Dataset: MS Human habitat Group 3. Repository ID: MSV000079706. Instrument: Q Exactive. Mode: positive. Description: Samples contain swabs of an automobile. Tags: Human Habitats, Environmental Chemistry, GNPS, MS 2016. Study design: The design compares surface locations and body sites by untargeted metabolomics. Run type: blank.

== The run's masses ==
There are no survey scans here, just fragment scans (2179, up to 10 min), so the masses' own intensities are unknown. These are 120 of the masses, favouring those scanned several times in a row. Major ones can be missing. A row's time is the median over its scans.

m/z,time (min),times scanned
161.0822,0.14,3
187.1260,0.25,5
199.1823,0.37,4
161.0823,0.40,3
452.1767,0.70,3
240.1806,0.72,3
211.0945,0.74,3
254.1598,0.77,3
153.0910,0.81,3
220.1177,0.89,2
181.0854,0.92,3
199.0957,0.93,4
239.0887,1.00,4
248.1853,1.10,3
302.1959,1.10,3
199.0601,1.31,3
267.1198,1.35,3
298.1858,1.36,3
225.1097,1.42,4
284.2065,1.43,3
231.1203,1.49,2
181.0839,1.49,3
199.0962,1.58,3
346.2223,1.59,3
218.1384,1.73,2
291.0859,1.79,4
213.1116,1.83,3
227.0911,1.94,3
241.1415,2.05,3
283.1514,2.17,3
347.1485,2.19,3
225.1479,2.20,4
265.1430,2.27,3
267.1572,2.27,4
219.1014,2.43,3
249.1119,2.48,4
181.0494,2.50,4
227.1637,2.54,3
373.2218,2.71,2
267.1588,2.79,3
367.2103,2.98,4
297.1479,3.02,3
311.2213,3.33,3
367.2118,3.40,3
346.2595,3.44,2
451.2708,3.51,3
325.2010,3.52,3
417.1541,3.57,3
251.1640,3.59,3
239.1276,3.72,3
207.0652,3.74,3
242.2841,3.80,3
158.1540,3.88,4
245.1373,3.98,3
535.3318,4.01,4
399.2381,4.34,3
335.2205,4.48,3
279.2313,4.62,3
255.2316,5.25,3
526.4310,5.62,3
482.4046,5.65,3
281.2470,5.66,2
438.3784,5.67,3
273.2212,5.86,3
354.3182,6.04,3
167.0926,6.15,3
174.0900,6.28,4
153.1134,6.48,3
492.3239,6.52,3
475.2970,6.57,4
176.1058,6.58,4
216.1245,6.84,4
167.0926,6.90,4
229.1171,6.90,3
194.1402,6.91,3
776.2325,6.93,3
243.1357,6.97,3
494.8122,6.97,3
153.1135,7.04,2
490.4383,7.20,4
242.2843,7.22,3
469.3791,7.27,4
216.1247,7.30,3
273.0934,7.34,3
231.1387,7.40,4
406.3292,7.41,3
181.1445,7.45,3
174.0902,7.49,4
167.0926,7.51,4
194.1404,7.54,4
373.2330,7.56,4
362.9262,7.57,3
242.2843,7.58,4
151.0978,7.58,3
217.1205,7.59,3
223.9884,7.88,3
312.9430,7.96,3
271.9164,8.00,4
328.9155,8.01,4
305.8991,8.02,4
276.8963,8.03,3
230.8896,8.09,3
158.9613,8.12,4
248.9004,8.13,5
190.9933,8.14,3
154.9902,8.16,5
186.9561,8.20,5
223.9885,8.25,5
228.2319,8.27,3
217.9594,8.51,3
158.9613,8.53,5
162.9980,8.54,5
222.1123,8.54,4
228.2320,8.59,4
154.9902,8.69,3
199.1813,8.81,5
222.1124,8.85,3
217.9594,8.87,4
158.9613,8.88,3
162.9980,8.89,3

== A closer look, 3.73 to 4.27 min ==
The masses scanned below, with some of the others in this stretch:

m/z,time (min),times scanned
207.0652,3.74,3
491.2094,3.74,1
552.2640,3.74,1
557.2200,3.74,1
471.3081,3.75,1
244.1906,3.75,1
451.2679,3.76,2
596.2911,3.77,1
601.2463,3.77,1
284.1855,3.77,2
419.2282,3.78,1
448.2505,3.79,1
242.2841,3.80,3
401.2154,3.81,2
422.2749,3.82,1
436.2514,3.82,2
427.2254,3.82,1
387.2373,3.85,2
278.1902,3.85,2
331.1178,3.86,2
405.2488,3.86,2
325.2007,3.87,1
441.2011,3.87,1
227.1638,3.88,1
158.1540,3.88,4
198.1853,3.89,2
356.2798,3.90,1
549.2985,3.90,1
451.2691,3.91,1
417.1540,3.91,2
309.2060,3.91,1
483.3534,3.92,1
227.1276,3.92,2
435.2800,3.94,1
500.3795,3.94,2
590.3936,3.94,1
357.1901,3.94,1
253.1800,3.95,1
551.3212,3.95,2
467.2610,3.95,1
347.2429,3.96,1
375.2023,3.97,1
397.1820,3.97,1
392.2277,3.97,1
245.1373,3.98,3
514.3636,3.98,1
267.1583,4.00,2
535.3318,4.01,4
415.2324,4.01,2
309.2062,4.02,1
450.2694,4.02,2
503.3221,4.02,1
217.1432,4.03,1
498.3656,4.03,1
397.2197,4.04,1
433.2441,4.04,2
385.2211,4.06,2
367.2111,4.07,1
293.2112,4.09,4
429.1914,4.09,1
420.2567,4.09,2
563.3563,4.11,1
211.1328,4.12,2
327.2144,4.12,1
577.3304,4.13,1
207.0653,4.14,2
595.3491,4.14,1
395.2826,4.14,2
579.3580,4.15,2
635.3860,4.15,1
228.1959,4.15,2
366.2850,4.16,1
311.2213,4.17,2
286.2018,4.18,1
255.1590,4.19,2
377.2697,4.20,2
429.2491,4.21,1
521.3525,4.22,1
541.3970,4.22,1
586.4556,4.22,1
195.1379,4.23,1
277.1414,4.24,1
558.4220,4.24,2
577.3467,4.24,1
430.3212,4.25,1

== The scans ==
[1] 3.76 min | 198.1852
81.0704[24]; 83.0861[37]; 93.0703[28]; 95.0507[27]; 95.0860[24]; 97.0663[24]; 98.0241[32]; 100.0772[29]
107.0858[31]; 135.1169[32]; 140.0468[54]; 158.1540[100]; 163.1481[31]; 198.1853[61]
The ion is C12H24NO+.
Peak formulas, by exact mass:
- 81.0704 C6H9+
- 83.0861 C6H11+
- 93.0703 C7H9+
- 95.0860 C7H11+
- 107.0858 C8H11+
- 135.1169 C10H15+
- 158.1540 C9H20NO+ (loss of C3H4)
- 163.1481 C12H19+ (loss of H2O + NH3)
- 198.1853 C12H24NO+ precursor

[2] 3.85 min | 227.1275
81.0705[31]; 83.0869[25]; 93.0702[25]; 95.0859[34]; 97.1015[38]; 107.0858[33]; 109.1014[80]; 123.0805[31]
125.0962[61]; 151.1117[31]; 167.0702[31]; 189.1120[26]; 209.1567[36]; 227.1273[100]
The ion is C12H19O4+. May be an in-source fragment.
Peak formulas, by exact mass:
- 81.0705 C6H9+
- 93.0702 C7H9+
- 95.0859 C7H11+
- 97.1015 C7H13+
- 107.0858 C8H11+
- 109.1014 C8H13+
- 151.1117 C10H15O+ (loss of C2H4O3)
- 167.0702 C9H11O3+ (loss of C3H8O)
- 189.1120 C9H17O4+ (loss of C3H2)
- 227.1273 C12H19O4+ precursor

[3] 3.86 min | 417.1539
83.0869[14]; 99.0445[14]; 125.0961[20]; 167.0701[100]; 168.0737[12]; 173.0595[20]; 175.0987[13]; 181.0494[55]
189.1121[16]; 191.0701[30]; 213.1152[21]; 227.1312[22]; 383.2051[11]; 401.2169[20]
The ion is C22H25O8+.
Peak formulas, by exact mass:
- 99.0445 C5H7O2+
- 167.0701 C9H11O3+
- 173.0595 C11H9O2+
- 181.0494 C9H9O4+
- 189.1121 C9H17O4+
- 191.0701 C11H11O3+
Possible structures for C22H26O9 [M+H-H2O]+ (probability):
- Ciwujiatone, COc1cc(C(=O)C2COC(c3cc(OC)c(O)c(OC)c3)C2CO)cc(OC)c1O 0.25
- something else 0.75

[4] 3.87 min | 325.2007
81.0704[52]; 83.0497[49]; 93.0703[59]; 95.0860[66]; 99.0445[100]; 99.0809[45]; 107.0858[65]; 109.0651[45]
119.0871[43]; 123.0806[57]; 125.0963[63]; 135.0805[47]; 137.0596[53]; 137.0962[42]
Ion C18H29O5+, likely [M+H]+ of C18H28O5; structure open.
Peak formulas, by exact mass:
- 81.0704 C6H9+
- 83.0497 C5H7O+
- 93.0703 C7H9+
- 95.0860 C7H11+
- 99.0445 C5H7O2+
- 99.0809 C6H11O+
- 107.0858 C8H11+
- 109.0651 C7H9O+
- 135.0805 C9H11O+
- 137.0596 C8H9O2+
- 137.0962 C9H13O+
Possible structures for C18H28O5 [M+H]+ (probability):
- Hymeglusin, CC(=CC(=O)O)C=C(C)CC(C)CCCCC1OC(=O)C1CO 0.09
- CC12CC3OCCCC3OC1CC1OC3CCCOC3CC1O2 0.05
- something else 0.86

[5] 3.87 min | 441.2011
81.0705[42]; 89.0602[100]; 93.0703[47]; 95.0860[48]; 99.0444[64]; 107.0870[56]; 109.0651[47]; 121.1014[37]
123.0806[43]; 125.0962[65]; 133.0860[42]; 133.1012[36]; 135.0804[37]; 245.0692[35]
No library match. Tentative formulas, best first: C24H29N2O6+, score 0.70. If right, neutral C24H28N2O6, [M+H]+. If C24H29N2O6+: fragments: 135.0804 C9H11O+, 133.1012 C10H13+, 121.1014 C9H13+, 109.0651 C7H9O+, 99.0444 C5H7O2+, 95.0860 C7H11+, 93.0703 C7H9+, 81.0705 C6H9+.

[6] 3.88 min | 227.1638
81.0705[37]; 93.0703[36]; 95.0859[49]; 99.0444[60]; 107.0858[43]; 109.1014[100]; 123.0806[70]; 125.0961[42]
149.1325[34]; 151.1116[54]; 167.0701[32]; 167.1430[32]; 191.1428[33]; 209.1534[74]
Ion C13H23O3+, likely [M+H]+ of C13H22O3; structure open.
Peak formulas, by exact mass:
- 81.0705 C6H9+
- 93.0703 C7H9+
- 95.0859 C7H11+
- 99.0444 C5H7O2+
- 107.0858 C8H11+
- 109.1014 C8H13+
- 149.1325 C11H17+ (loss of C2H6O3)
- 151.1116 C10H15O+ (loss of C3H8O2)
- 167.1430 C11H19O+ (loss of C2H4O2)
- 191.1428 C13H19O+ (loss of 2 H2O)
- 209.1534 C13H21O2+ (loss of H2O)
Possible structures for C13H22O3 [M+H]+ (probability):
- 6,6-dimethyl-2,5,10-undecanetrione, CC(=O)CCCC(C)(C)C(=O)CCC(C)=O 0.19
- something else 0.81

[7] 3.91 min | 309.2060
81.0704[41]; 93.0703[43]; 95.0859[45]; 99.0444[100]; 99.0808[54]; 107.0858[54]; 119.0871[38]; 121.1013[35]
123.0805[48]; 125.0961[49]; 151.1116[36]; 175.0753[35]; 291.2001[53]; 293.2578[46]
The ion is C18H29O4+.
Peak formulas, by exact mass:
- 81.0704 C6H9+
- 93.0703 C7H9+
- 95.0859 C7H11+
- 99.0444 C5H7O2+
- 99.0808 C6H11O+
- 107.0858 C8H11+
- 121.1013 C9H13+
- 151.1116 C10H15O+

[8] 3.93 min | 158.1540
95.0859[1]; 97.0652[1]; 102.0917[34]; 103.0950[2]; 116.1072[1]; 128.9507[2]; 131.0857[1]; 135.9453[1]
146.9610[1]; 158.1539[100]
Ion C9H20NO+, likely [M+H]+ of C9H19NO; structure open.
Peak formulas, by exact mass:
- 102.0917 C5H12NO+ (loss of C4H8)
- 158.1539 C9H20NO+ precursor

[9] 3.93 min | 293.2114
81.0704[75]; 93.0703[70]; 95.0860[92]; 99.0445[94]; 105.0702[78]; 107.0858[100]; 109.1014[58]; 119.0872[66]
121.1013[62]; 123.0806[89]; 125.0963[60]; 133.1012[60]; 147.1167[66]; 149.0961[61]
The ion is C18H29O3+.
Peak formulas, by exact mass:
- 81.0704 C6H9+
- 93.0703 C7H9+
- 95.0860 C7H11+
- 99.0445 C5H7O2+
- 105.0702 C8H9+
- 107.0858 C8H11+
- 109.1014 C8H13+
- 121.1013 C9H13+
- 133.1012 C10H13+
- 147.1167 C11H15+
- 149.0961 C10H13O+

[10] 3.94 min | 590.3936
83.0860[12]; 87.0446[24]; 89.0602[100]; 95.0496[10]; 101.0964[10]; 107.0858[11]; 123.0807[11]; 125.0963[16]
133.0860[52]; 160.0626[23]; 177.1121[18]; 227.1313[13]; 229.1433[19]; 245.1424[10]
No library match. No formula scored well. By mass alone: 133.0860 C6H13O3+, 107.0858 C8H11+, 101.0964 C6H13O+, 95.0496 C6H7O+, 89.0602 C4H9O2+, 87.0446 C4H7O2+, 83.0860 C6H11+.

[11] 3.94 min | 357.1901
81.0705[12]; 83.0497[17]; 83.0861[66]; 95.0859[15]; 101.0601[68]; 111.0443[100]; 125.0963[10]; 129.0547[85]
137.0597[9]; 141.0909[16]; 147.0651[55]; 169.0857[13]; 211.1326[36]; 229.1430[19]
The ion is C18H29O7+.
Peak formulas, by exact mass:
- 81.0705 C6H9+
- 83.0497 C5H7O+
- 83.0861 C6H11+
- 95.0859 C7H11+
- 101.0601 C5H9O2+
- 111.0443 C6H7O2+
- 129.0547 C6H9O3+
- 137.0597 C8H9O2+
- 141.0909 C8H13O2+
- 147.0651 C6H11O4+
- 169.0857 C9H13O3+
- 211.1326 C12H19O3+
- 229.1430 C12H21O4+

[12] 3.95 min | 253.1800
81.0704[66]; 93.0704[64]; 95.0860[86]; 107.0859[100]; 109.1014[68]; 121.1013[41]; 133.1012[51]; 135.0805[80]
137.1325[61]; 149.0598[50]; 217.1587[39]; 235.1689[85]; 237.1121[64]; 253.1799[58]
Ion C15H25O3+, likely [M+H]+ of C15H24O3; structure open.
Peak formulas, by exact mass:
- 81.0704 C6H9+
- 93.0704 C7H9+
- 95.0860 C7H11+
- 107.0859 C8H11+
- 109.1014 C8H13+
- 121.1013 C9H13+
- 133.1012 C10H13+
- 135.0805 C9H11O+
- 137.1325 C10H17+
- 217.1587 C15H21O+ (loss of 2 H2O)
- 235.1689 C15H23O2+ (loss of H2O)
- 253.1799 C15H25O3+ precursor

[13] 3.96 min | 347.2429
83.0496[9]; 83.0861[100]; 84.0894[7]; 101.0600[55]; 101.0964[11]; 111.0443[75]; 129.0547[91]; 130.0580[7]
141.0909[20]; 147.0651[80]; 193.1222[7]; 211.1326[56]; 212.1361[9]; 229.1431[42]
Ion C18H35O6+, likely [M+H]+ of C18H34O6; structure open.
Peak formulas, by exact mass:
- 83.0496 C5H7O+
- 83.0861 C6H11+
- 101.0600 C5H9O2+
- 101.0964 C6H13O+
- 111.0443 C6H7O2+
- 129.0547 C6H9O3+
- 141.0909 C8H13O2+
- 147.0651 C6H11O4+
- 229.1431 C12H21O4+
Possible structures for C18H34O6 [M+H]+ (probability):
- bis(6-hydroxyhexyl) hexanedioate, O=C(CCCCC(=O)OCCCCCCO)OCCCCCCO 0.21
- something else 0.79

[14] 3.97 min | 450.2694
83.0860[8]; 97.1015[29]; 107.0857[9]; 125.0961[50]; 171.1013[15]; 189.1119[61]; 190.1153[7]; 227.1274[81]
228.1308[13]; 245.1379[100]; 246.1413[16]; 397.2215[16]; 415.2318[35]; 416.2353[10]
Ion formula probably C21H40NO9+.
Peak formulas, by exact mass:
- 83.0860 C6H11+
- 97.1015 C7H13+
- 107.0857 C8H11+
- 171.1013 C9H15O3+
- 189.1119 C9H17O4+
- 227.1274 C12H19O4+
- 245.1379 C12H21O5+
- 397.2215 C21H33O7+ (loss of 2 H2O + NH3)
- 415.2318 C21H35O8+ (loss of H2O + NH3)

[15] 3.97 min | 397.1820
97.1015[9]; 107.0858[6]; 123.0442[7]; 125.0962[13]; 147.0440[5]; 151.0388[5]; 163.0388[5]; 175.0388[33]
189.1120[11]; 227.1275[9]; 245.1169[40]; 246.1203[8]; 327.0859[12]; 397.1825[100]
Ion C18H30NaO8+, likely [M+Na]+ of C18H30O8; structure open. Another ion of the same compound would help confirm this.
Peak formulas, by exact mass:
- 97.1015 C7H13+
- 107.0858 C8H11+
- 123.0442 C7H7O2+
- 147.0440 C9H7O2+
- 151.0388 C8H7O3+
- 163.0388 C9H7O3+
- 175.0388 C10H7O3+
- 189.1120 C9H17O4+
- 227.1275 C12H19O4+
- 245.1169 C15H17O3+
- 397.1825 C18H30NaO8+ precursor

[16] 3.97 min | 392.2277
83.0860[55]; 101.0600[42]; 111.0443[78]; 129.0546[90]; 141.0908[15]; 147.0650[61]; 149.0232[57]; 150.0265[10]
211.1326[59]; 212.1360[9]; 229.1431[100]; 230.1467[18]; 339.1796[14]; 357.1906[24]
Appears at about the same time as scan 15, and the two masses fit one molecule, C18H30O8, as [M+Na]+ there and [M+NH4]+ here. So this ion is probably C18H34NO8+.
Peak formulas, by exact mass:
- 83.0860 C6H11+
- 101.0600 C5H9O2+
- 111.0443 C6H7O2+
- 129.0546 C6H9O3+
- 141.0908 C8H13O2+
- 147.0650 C6H11O4+
- 149.0232 C8H5O3+
- 211.1326 C12H19O3+
- 229.1431 C12H21O4+
- 339.1796 C18H27O6+ (loss of 2 H2O + NH3)
- 357.1906 C18H29O7+ (loss of H2O + NH3)
Possible structures for C18H30O8 [M+NH4]+ (probability):
- 6-[6-(5-carboxypentanoyloxy)hexoxy]-6-oxohexanoic acid, O=C(O)CCCCC(=O)OCCCCCCOC(=O)CCCCC(=O)O 0.16
- 6-[4-(5-carboxypentanoyloxy)hexoxy]-6-oxohexanoic acid, CCC(CCCOC(=O)CCCCC(=O)O)OC(=O)CCCCC(=O)O 0.04
- CC(CCCOC(=O)CCCCC(=O)O)COC(=O)CCCCC(=O)O 0.04
- 6-[5-(5-carboxypentanoyloxy)hexoxy]-6-oxohexanoic acid, CC(CCCCOC(=O)CCCCC(=O)O)OC(=O)CCCCC(=O)O 0.04
- CC(CCOC(=O)CCCCC(=O)O)CCOC(=O)CCCCC(=O)O 0.03
- something else 0.69

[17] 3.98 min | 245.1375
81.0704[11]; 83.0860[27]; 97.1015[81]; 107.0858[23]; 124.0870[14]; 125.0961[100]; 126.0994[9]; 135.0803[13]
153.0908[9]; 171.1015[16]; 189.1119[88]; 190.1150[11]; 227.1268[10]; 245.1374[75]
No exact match. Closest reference: Diethyl 2-methyl-3-oxosuccinate, CCOC(=O)C(=O)C(C)C(=O)OCC ([M+H]+ 203.0914), shifted by +42.0470 (+C3H6). Likely C12H20O5, observed as [M+H]+. Treat the relationship as a lead only.
Peak formulas, by exact mass:
- 81.0704 C6H9+
- 83.0860 C6H11+
- 97.1015 C7H13+
- 107.0858 C8H11+
- 135.0803 C9H11O+
- 153.0908 C9H13O2+ (loss of C3H8O3)
- 171.1015 C9H15O3+ (loss of C3H6O2)
- 189.1119 C9H17O4+ (loss of C3H4O)
- 245.1374 C12H21O5+ precursor

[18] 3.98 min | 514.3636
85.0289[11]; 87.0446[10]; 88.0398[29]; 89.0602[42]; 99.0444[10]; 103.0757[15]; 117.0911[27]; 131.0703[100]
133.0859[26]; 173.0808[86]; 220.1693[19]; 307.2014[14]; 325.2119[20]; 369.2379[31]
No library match. No formula scored well. By mass alone: 133.0859 C6H13O3+, 131.0703 C6H11O3+, 117.0911 C6H13O2+, 103.0757 C5H11O2+, 99.0444 C5H7O2+, 89.0602 C4H9O2+, 88.0398 C3H6NO2+, 87.0446 C4H7O2+, 85.0289 C4H5O2+.

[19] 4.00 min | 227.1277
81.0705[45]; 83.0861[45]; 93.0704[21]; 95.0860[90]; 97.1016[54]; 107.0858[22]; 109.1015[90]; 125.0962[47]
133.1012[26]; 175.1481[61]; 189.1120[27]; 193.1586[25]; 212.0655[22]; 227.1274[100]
Appears at about the same time as scan 17, and the two masses fit one molecule, C12H20O5, as [M+H]+ there and [M+H-H2O]+ here. That would make the ion C12H19O4+.
Peak formulas, by exact mass:
- 81.0705 C6H9+
- 83.0861 C6H11+
- 93.0704 C7H9+
- 95.0860 C7H11+
- 97.1016 C7H13+
- 107.0858 C8H11+
- 109.1015 C8H13+
- 133.1012 C10H13+ (loss of C2H6O4)
- 189.1120 C9H17O4+ (loss of C3H2)
- 227.1274 C12H19O4+ precursor

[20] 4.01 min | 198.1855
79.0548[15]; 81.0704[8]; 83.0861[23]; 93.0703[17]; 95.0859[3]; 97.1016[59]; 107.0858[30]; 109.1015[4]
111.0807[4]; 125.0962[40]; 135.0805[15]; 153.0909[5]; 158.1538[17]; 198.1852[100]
The ion is C12H24NO+.
Peak formulas, by exact mass:
- 79.0548 C6H7+
- 81.0704 C6H9+
- 83.0861 C6H11+
- 93.0703 C7H9+
- 95.0859 C7H11+
- 97.1016 C7H13+
- 107.0858 C8H11+
- 109.1015 C8H13+ (loss of C4H11NO)
- 111.0807 C7H11O+ (loss of C5H13N)
- 158.1538 C9H20NO+ (loss of C3H4)
- 198.1852 C12H24NO+ precursor

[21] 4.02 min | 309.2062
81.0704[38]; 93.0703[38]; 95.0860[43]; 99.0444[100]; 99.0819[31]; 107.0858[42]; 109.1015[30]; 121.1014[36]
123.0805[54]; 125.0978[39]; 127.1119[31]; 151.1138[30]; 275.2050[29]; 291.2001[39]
The ion is C18H29O4+.
Peak formulas, by exact mass:
- 81.0704 C6H9+
- 93.0703 C7H9+
- 95.0860 C7H11+
- 99.0444 C5H7O2+
- 107.0858 C8H11+
- 109.1015 C8H13+
- 121.1014 C9H13+
- 127.1119 C8H15O+

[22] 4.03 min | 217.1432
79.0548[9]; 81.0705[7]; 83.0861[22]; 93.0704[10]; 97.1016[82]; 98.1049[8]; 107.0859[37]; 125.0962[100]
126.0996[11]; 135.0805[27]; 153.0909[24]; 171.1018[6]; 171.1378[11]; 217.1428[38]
The ion is C11H21O4+. May be an in-source fragment.
Peak formulas, by exact mass:
- 79.0548 C6H7+
- 81.0705 C6H9+
- 83.0861 C6H11+
- 93.0704 C7H9+
- 97.1016 C7H13+
- 107.0859 C8H11+
- 135.0805 C9H11O+
- 153.0909 C9H13O2+
- 171.1018 C9H15O3+ (loss of C2H6O)
- 171.1378 C10H19O2+ (loss of CH2O2)
- 217.1428 C11H21O4+ precursor

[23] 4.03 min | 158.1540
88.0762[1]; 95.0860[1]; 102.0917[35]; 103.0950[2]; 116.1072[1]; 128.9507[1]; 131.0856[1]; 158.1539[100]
Ion C9H20NO+, likely [M+H]+ of C9H19NO; structure open.
Peak formulas, by exact mass:
- 88.0762 C4H10NO+ (loss of C5H10)
- 102.0917 C5H12NO+ (loss of C4H8)
- 158.1539 C9H20NO+ precursor

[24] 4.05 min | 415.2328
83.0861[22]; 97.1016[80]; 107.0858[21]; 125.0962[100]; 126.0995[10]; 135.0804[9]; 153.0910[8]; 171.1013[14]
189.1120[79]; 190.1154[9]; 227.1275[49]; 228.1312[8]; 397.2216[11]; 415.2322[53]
The ion is C21H35O8+.
Peak formulas, by exact mass:
- 83.0861 C6H11+
- 97.1016 C7H13+
- 107.0858 C8H11+
- 135.0804 C9H11O+
- 153.0910 C9H13O2+
- 171.1013 C9H15O3+
- 189.1120 C9H17O4+
- 227.1275 C12H19O4+
- 397.2216 C21H33O7+ (loss of H2O)
- 415.2322 C21H35O8+ precursor

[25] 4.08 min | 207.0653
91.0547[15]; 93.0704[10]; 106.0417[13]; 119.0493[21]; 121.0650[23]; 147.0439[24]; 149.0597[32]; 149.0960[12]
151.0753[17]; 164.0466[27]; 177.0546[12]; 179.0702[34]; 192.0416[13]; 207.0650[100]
The ion is C11H11O4+.
Peak formulas, by exact mass:
- 91.0547 C7H7+
- 93.0704 C7H9+
- 106.0417 C7H6O+•
- 119.0493 C8H7O+ (loss of C3H4O3)
- 121.0650 C8H9O+ (loss of C3H2O3)
- 147.0439 C9H7O2+ (loss of C2H4O2)
- 149.0597 C9H9O2+ (loss of C2H2O2)
- 151.0753 C9H11O2+ (loss of C2O2)
- 164.0466 C9H8O3+•
- 177.0546 C10H9O3+ (loss of CH2O)
- 179.0702 C10H11O3+ (loss of CO)
- 192.0416 C10H8O4+•
- 207.0650 C11H11O4+ precursor

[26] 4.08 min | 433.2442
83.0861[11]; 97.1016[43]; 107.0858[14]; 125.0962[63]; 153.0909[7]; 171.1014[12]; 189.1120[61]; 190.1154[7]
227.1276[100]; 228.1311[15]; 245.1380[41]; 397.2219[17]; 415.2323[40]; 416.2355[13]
Ion formula probably C21H37O9+.
Peak formulas, by exact mass:
- 83.0861 C6H11+
- 97.1016 C7H13+
- 107.0858 C8H11+
- 153.0909 C9H13O2+
- 171.1014 C9H15O3+
- 189.1120 C9H17O4+
- 227.1276 C12H19O4+
- 245.1380 C12H21O5+
- 397.2219 C21H33O7+ (loss of 2 H2O)
- 415.2323 C21H35O8+ (loss of H2O)

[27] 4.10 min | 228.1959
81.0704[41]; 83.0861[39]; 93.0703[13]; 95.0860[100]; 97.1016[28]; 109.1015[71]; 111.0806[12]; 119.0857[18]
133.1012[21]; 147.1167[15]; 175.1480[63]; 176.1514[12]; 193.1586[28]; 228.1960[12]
The ion is C13H26NO2+.
Peak formulas, by exact mass:
- 81.0704 C6H9+
- 83.0861 C6H11+
- 93.0703 C7H9+
- 95.0860 C7H11+
- 97.1016 C7H13+
- 109.1015 C8H13+
- 111.0806 C7H11O+
- 119.0857 C9H11+
- 133.1012 C10H13+
- 147.1167 C11H15+
- 175.1480 C13H19+ (loss of 2 H2O + NH3)
- 193.1586 C13H21O+ (loss of H2O + NH3)
- 228.1960 C13H26NO2+ precursor

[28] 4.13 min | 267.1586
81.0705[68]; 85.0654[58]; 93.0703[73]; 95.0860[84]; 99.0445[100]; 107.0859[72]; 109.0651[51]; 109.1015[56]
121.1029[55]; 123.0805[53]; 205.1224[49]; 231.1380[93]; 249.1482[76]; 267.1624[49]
The ion is C15H23O4+.
Peak formulas, by exact mass:
- 81.0705 C6H9+
- 85.0654 C5H9O+
- 93.0703 C7H9+
- 95.0860 C7H11+
- 99.0445 C5H7O2+
- 107.0859 C8H11+
- 109.0651 C7H9O+
- 109.1015 C8H13+
- 205.1224 C13H17O2+ (loss of C2H6O2)
- 231.1380 C15H19O2+ (loss of 2 H2O)
- 249.1482 C15H21O3+ (loss of H2O)
- 267.1624 C15H23O4+ precursor

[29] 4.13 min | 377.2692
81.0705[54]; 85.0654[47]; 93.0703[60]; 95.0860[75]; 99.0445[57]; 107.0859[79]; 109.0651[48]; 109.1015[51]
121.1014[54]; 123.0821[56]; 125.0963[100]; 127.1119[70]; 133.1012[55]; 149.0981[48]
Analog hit: 6-Oxocativic acid | CC1=CC(=O)C2C(C)(C)CCCC2(C)C1CCC(C)CC(=O)O | [M+H]+ | delta +56.0262 | +C3H4O. So [M+H]+ of C23H36O4. The link is tentative.
Peak formulas, by exact mass:
- 81.0705 C6H9+
- 85.0654 C5H9O+
- 93.0703 C7H9+
- 95.0860 C7H11+
- 99.0445 C5H7O2+
- 107.0859 C8H11+
- 109.0651 C7H9O+
- 109.1015 C8H13+
- 121.1014 C9H13+
- 133.1012 C10H13+

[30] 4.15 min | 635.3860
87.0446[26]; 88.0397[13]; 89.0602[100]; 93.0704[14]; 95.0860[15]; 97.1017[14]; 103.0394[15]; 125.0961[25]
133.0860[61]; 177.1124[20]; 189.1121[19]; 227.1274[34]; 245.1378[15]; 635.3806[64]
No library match. No formula scored well. By mass alone: 133.0860 C6H13O3+, 103.0394 C4H7O3+, 97.1017 C7H13+, 95.0860 C7H11+, 93.0704 C7H9+, 89.0602 C4H9O2+, 88.0397 C3H6NO2+, 87.0446 C4H7O2+.

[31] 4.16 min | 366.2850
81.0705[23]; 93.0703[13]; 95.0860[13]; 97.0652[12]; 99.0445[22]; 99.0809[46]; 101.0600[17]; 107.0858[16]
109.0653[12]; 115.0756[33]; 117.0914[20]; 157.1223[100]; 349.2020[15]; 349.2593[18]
Ion C18H40NO6+, likely [M+NH4]+ of C18H36O6; structure open.
Peak formulas, by exact mass:
- 81.0705 C6H9+
- 93.0703 C7H9+
- 95.0860 C7H11+
- 97.0652 C6H9O+
- 99.0445 C5H7O2+
- 99.0809 C6H11O+
- 101.0600 C5H9O2+
- 107.0858 C8H11+
- 109.0653 C7H9O+
- 115.0756 C6H11O2+
- 117.0914 C6H13O2+
- 157.1223 C9H17O2+
- 349.2593 C18H37O6+ (loss of NH3)
Possible structures for C18H36O6 [M+NH4]+ (probability):
- CC1COC(C)COC(C)COC(C)COC(C)COC(C)CO1 0.07
- 1,5,9,13,17,21-hexaoxacyclotetracosane, C1COCCCOCCCOCCCOCCCOCCCOC1 0.04
- C=CCOCC(C)OCC(C)OCC(C)OCC(C)OCC(C)O 0.04
- something else 0.85

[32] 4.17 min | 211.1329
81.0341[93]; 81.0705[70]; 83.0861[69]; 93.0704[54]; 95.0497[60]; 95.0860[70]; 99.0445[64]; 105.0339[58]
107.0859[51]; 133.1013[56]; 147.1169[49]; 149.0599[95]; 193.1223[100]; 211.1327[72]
Ion C12H19O3+, likely [M+H]+ of C12H18O3; structure open.
Peak formulas, by exact mass:
- 81.0341 C5H5O+
- 81.0705 C6H9+
- 83.0861 C6H11+
- 93.0704 C7H9+
- 95.0497 C6H7O+
- 95.0860 C7H11+
- 99.0445 C5H7O2+
- 105.0339 C7H5O+
- 107.0859 C8H11+
- 133.1013 C10H13+ (loss of C2H6O3)
- 147.1169 C11H15+ (loss of CH2O2 + H2O)
- 149.0599 C9H9O2+
- 193.1223 C12H17O2+ (loss of H2O)
- 211.1327 C12H19O3+ precursor

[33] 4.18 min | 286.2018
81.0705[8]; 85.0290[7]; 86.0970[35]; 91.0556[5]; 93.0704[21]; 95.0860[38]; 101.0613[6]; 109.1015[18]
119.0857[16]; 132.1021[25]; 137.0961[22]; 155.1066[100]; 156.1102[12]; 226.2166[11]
The ion is C15H28NO4+. Class: Carboxylic acids and derivatives.
Peak formulas, by exact mass:
- 81.0705 C6H9+
- 85.0290 C4H5O2+
- 86.0970 C5H12N+
- 93.0704 C7H9+
- 95.0860 C7H11+
- 109.1015 C8H13+
- 119.0857 C9H11+
- 132.1021 C6H14NO2+
- 137.0961 C9H13O+
- 155.1066 C9H15O2+

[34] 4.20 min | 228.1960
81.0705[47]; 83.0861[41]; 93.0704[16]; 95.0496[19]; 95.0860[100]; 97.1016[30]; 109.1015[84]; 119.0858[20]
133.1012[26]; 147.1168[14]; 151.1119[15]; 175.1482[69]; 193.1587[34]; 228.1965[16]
The ion is C13H26NO2+. Class: Fatty Acyls.
Peak formulas, by exact mass:
- 81.0705 C6H9+
- 83.0861 C6H11+
- 93.0704 C7H9+
- 95.0496 C6H7O+
- 95.0860 C7H11+
- 97.1016 C7H13+
- 109.1015 C8H13+
- 119.0858 C9H11+
- 133.1012 C10H13+
- 147.1168 C11H15+
- 151.1119 C10H15O+
- 175.1482 C13H19+ (loss of 2 H2O + NH3)
- 193.1587 C13H21O+ (loss of H2O + NH3)
- 228.1965 C13H26NO2+ precursor

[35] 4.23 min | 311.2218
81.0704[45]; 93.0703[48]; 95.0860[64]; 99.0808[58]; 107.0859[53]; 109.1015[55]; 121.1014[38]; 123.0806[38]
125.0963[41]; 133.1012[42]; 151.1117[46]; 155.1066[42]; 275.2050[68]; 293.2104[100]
The ion is C18H31O4+.
Peak formulas, by exact mass:
- 81.0704 C6H9+
- 93.0703 C7H9+
- 95.0860 C7H11+
- 99.0808 C6H11O+
- 107.0859 C8H11+
- 109.1015 C8H13+
- 121.1014 C9H13+
- 133.1012 C10H13+
- 151.1117 C10H15O+
- 155.1066 C9H15O2+
- 293.2104 C18H29O3+ (loss of H2O)

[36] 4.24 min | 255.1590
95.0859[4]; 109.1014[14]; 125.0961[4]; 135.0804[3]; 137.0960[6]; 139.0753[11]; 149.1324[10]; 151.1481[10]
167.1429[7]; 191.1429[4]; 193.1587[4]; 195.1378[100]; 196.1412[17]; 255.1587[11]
The ion is C14H23O4+.
Peak formulas, by exact mass:
- 109.1014 C8H13+
- 137.0960 C9H13O+
- 139.0753 C8H11O2+
- 149.1324 C11H17+
- 151.1481 C11H19+
- 167.1429 C11H19O+ (loss of C3H4O3)
- 191.1429 C13H19O+ (loss of CH2O2 + H2O)
- 193.1587 C13H21O+ (loss of CH2O3)
- 195.1378 C12H19O2+ (loss of C2H4O2)
- 255.1587 C14H23O4+ precursor

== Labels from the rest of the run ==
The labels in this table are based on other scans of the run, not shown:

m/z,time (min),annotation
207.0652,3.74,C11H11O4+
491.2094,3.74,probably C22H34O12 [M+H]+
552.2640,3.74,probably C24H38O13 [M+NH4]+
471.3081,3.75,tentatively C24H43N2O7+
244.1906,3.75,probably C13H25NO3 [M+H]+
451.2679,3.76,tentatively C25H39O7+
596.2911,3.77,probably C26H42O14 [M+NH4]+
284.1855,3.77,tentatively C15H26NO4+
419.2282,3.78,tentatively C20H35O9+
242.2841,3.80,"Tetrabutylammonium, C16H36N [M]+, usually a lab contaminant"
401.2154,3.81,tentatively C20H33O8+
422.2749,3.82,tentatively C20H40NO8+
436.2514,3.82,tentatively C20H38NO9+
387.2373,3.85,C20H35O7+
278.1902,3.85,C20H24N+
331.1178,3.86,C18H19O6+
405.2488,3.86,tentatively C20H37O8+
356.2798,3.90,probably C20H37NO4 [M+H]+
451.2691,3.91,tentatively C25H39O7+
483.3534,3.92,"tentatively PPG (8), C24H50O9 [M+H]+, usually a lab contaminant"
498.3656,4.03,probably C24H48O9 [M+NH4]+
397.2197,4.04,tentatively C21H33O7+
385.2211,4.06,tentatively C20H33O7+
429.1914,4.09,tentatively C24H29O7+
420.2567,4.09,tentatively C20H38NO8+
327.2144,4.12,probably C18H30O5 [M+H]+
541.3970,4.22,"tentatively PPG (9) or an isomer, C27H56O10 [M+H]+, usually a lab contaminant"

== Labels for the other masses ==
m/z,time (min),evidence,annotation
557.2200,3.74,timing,probably [M+Na]+ of the molecule that gives 552.2640 (C24H38O13)
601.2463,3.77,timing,probably [M+Na]+ of the molecule that gives 596.2911 (C26H42O14)
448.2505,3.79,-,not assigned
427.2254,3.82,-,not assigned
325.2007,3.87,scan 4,probably C18H28O5 [M+H]+
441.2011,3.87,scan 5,not assigned
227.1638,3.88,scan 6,probably C13H22O3 [M+H]+
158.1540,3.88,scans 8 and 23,probably C9H19NO [M+H]+
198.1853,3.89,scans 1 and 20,C12H24NO+
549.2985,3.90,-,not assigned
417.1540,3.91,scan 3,C22H25O8+
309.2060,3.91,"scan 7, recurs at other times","C18H29O4+ (perhaps background, or a peak's tail)"
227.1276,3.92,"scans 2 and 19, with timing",probably [M+H-H2O]+ of the molecule that gives 245.1373 (C12H20O5)
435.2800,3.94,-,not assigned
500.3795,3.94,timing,"probably [M+NH4]+ of the molecule that gives 483.3534 (tentatively PPG (8)), usually a lab contaminant"
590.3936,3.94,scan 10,not assigned
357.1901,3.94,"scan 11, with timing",probably [M+H-H2O]+ of the molecule that gives 392.2277 (C18H30O8)
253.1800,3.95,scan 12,probably C15H24O3 [M+H]+
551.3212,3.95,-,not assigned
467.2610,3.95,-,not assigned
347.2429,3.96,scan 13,probably C18H34O6 [M+H]+
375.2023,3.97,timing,probably [M+H]+ of the molecule that gives 392.2277 (C18H30O8)
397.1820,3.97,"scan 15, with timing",probably [M+Na]+ of the molecule that gives 392.2277 (C18H30O8)
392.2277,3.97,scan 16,probably C18H30O8 [M+NH4]+
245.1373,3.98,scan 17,probably C12H20O5 [M+H]+
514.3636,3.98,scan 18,not assigned
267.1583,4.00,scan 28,C15H23O4+
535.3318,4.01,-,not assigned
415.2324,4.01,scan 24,C21H35O8+
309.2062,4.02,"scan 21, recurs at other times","C18H29O4+ (perhaps background, or a peak's tail)"
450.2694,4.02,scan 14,tentatively C21H40NO9+
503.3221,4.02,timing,probably [M+Na]+ of the molecule that gives 498.3656 (C24H48O9)
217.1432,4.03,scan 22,C11H21O4+
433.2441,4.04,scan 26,tentatively C21H37O9+
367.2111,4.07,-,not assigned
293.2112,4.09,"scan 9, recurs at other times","C18H29O3+ (perhaps background, or a peak's tail)"
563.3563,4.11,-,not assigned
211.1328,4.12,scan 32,probably C12H18O3 [M+H]+
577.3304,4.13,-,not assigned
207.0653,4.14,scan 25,C11H11O4+
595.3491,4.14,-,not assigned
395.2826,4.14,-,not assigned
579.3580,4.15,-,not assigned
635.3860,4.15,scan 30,not assigned
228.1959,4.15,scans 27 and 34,C13H26NO2+
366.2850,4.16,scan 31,probably C18H36O6 [M+NH4]+
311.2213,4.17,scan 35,C18H31O4+
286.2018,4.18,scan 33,C15H28NO4+
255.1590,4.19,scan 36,C14H23O4+
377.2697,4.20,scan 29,probably C23H36O4 [M+H]+
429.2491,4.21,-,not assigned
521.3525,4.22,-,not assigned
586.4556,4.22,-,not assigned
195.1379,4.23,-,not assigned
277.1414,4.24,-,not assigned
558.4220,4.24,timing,"probably [M+NH4]+ of the molecule that gives 541.3970 (tentatively PPG (9) or an isomer), usually a lab contaminant"
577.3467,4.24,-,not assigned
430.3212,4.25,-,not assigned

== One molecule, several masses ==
- At 3.74 min, 2 masses probably come from one molecule, C24H38O13: 552.2640 [M+NH4]+ and 557.2200 [M+Na]+.
- At 3.77 min, 2 masses probably come from one molecule, C26H42O14: 596.2911 [M+NH4]+ and 601.2463 [M+Na]+.
- At 3.92 min, 2 masses probably come from one molecule, tentatively PPG (8) (C24H50O9), usually a lab contaminant: 483.3534 [M+H]+ and 500.3795 [M+NH4]+.
- At 3.97 min, 4 masses probably come from one molecule, C18H30O8: 392.2277 [M+NH4]+, 375.2023 [M+H]+, 397.1820 [M+Na]+ and 357.1901 [M+H-H2O]+.
- At 3.98 min, 2 masses probably come from one molecule, C12H20O5: 245.1373 [M+H]+ and 227.1276 [M+H-H2O]+.
- At 4.03 min, 2 masses probably come from one molecule, C24H48O9: 498.3656 [M+NH4]+ and 503.3221 [M+Na]+.
- At 4.22 min, 2 masses probably come from one molecule, tentatively PPG (9) or an isomer (C27H56O10), usually a lab contaminant: 541.3970 [M+H]+ and 558.4220 [M+NH4]+.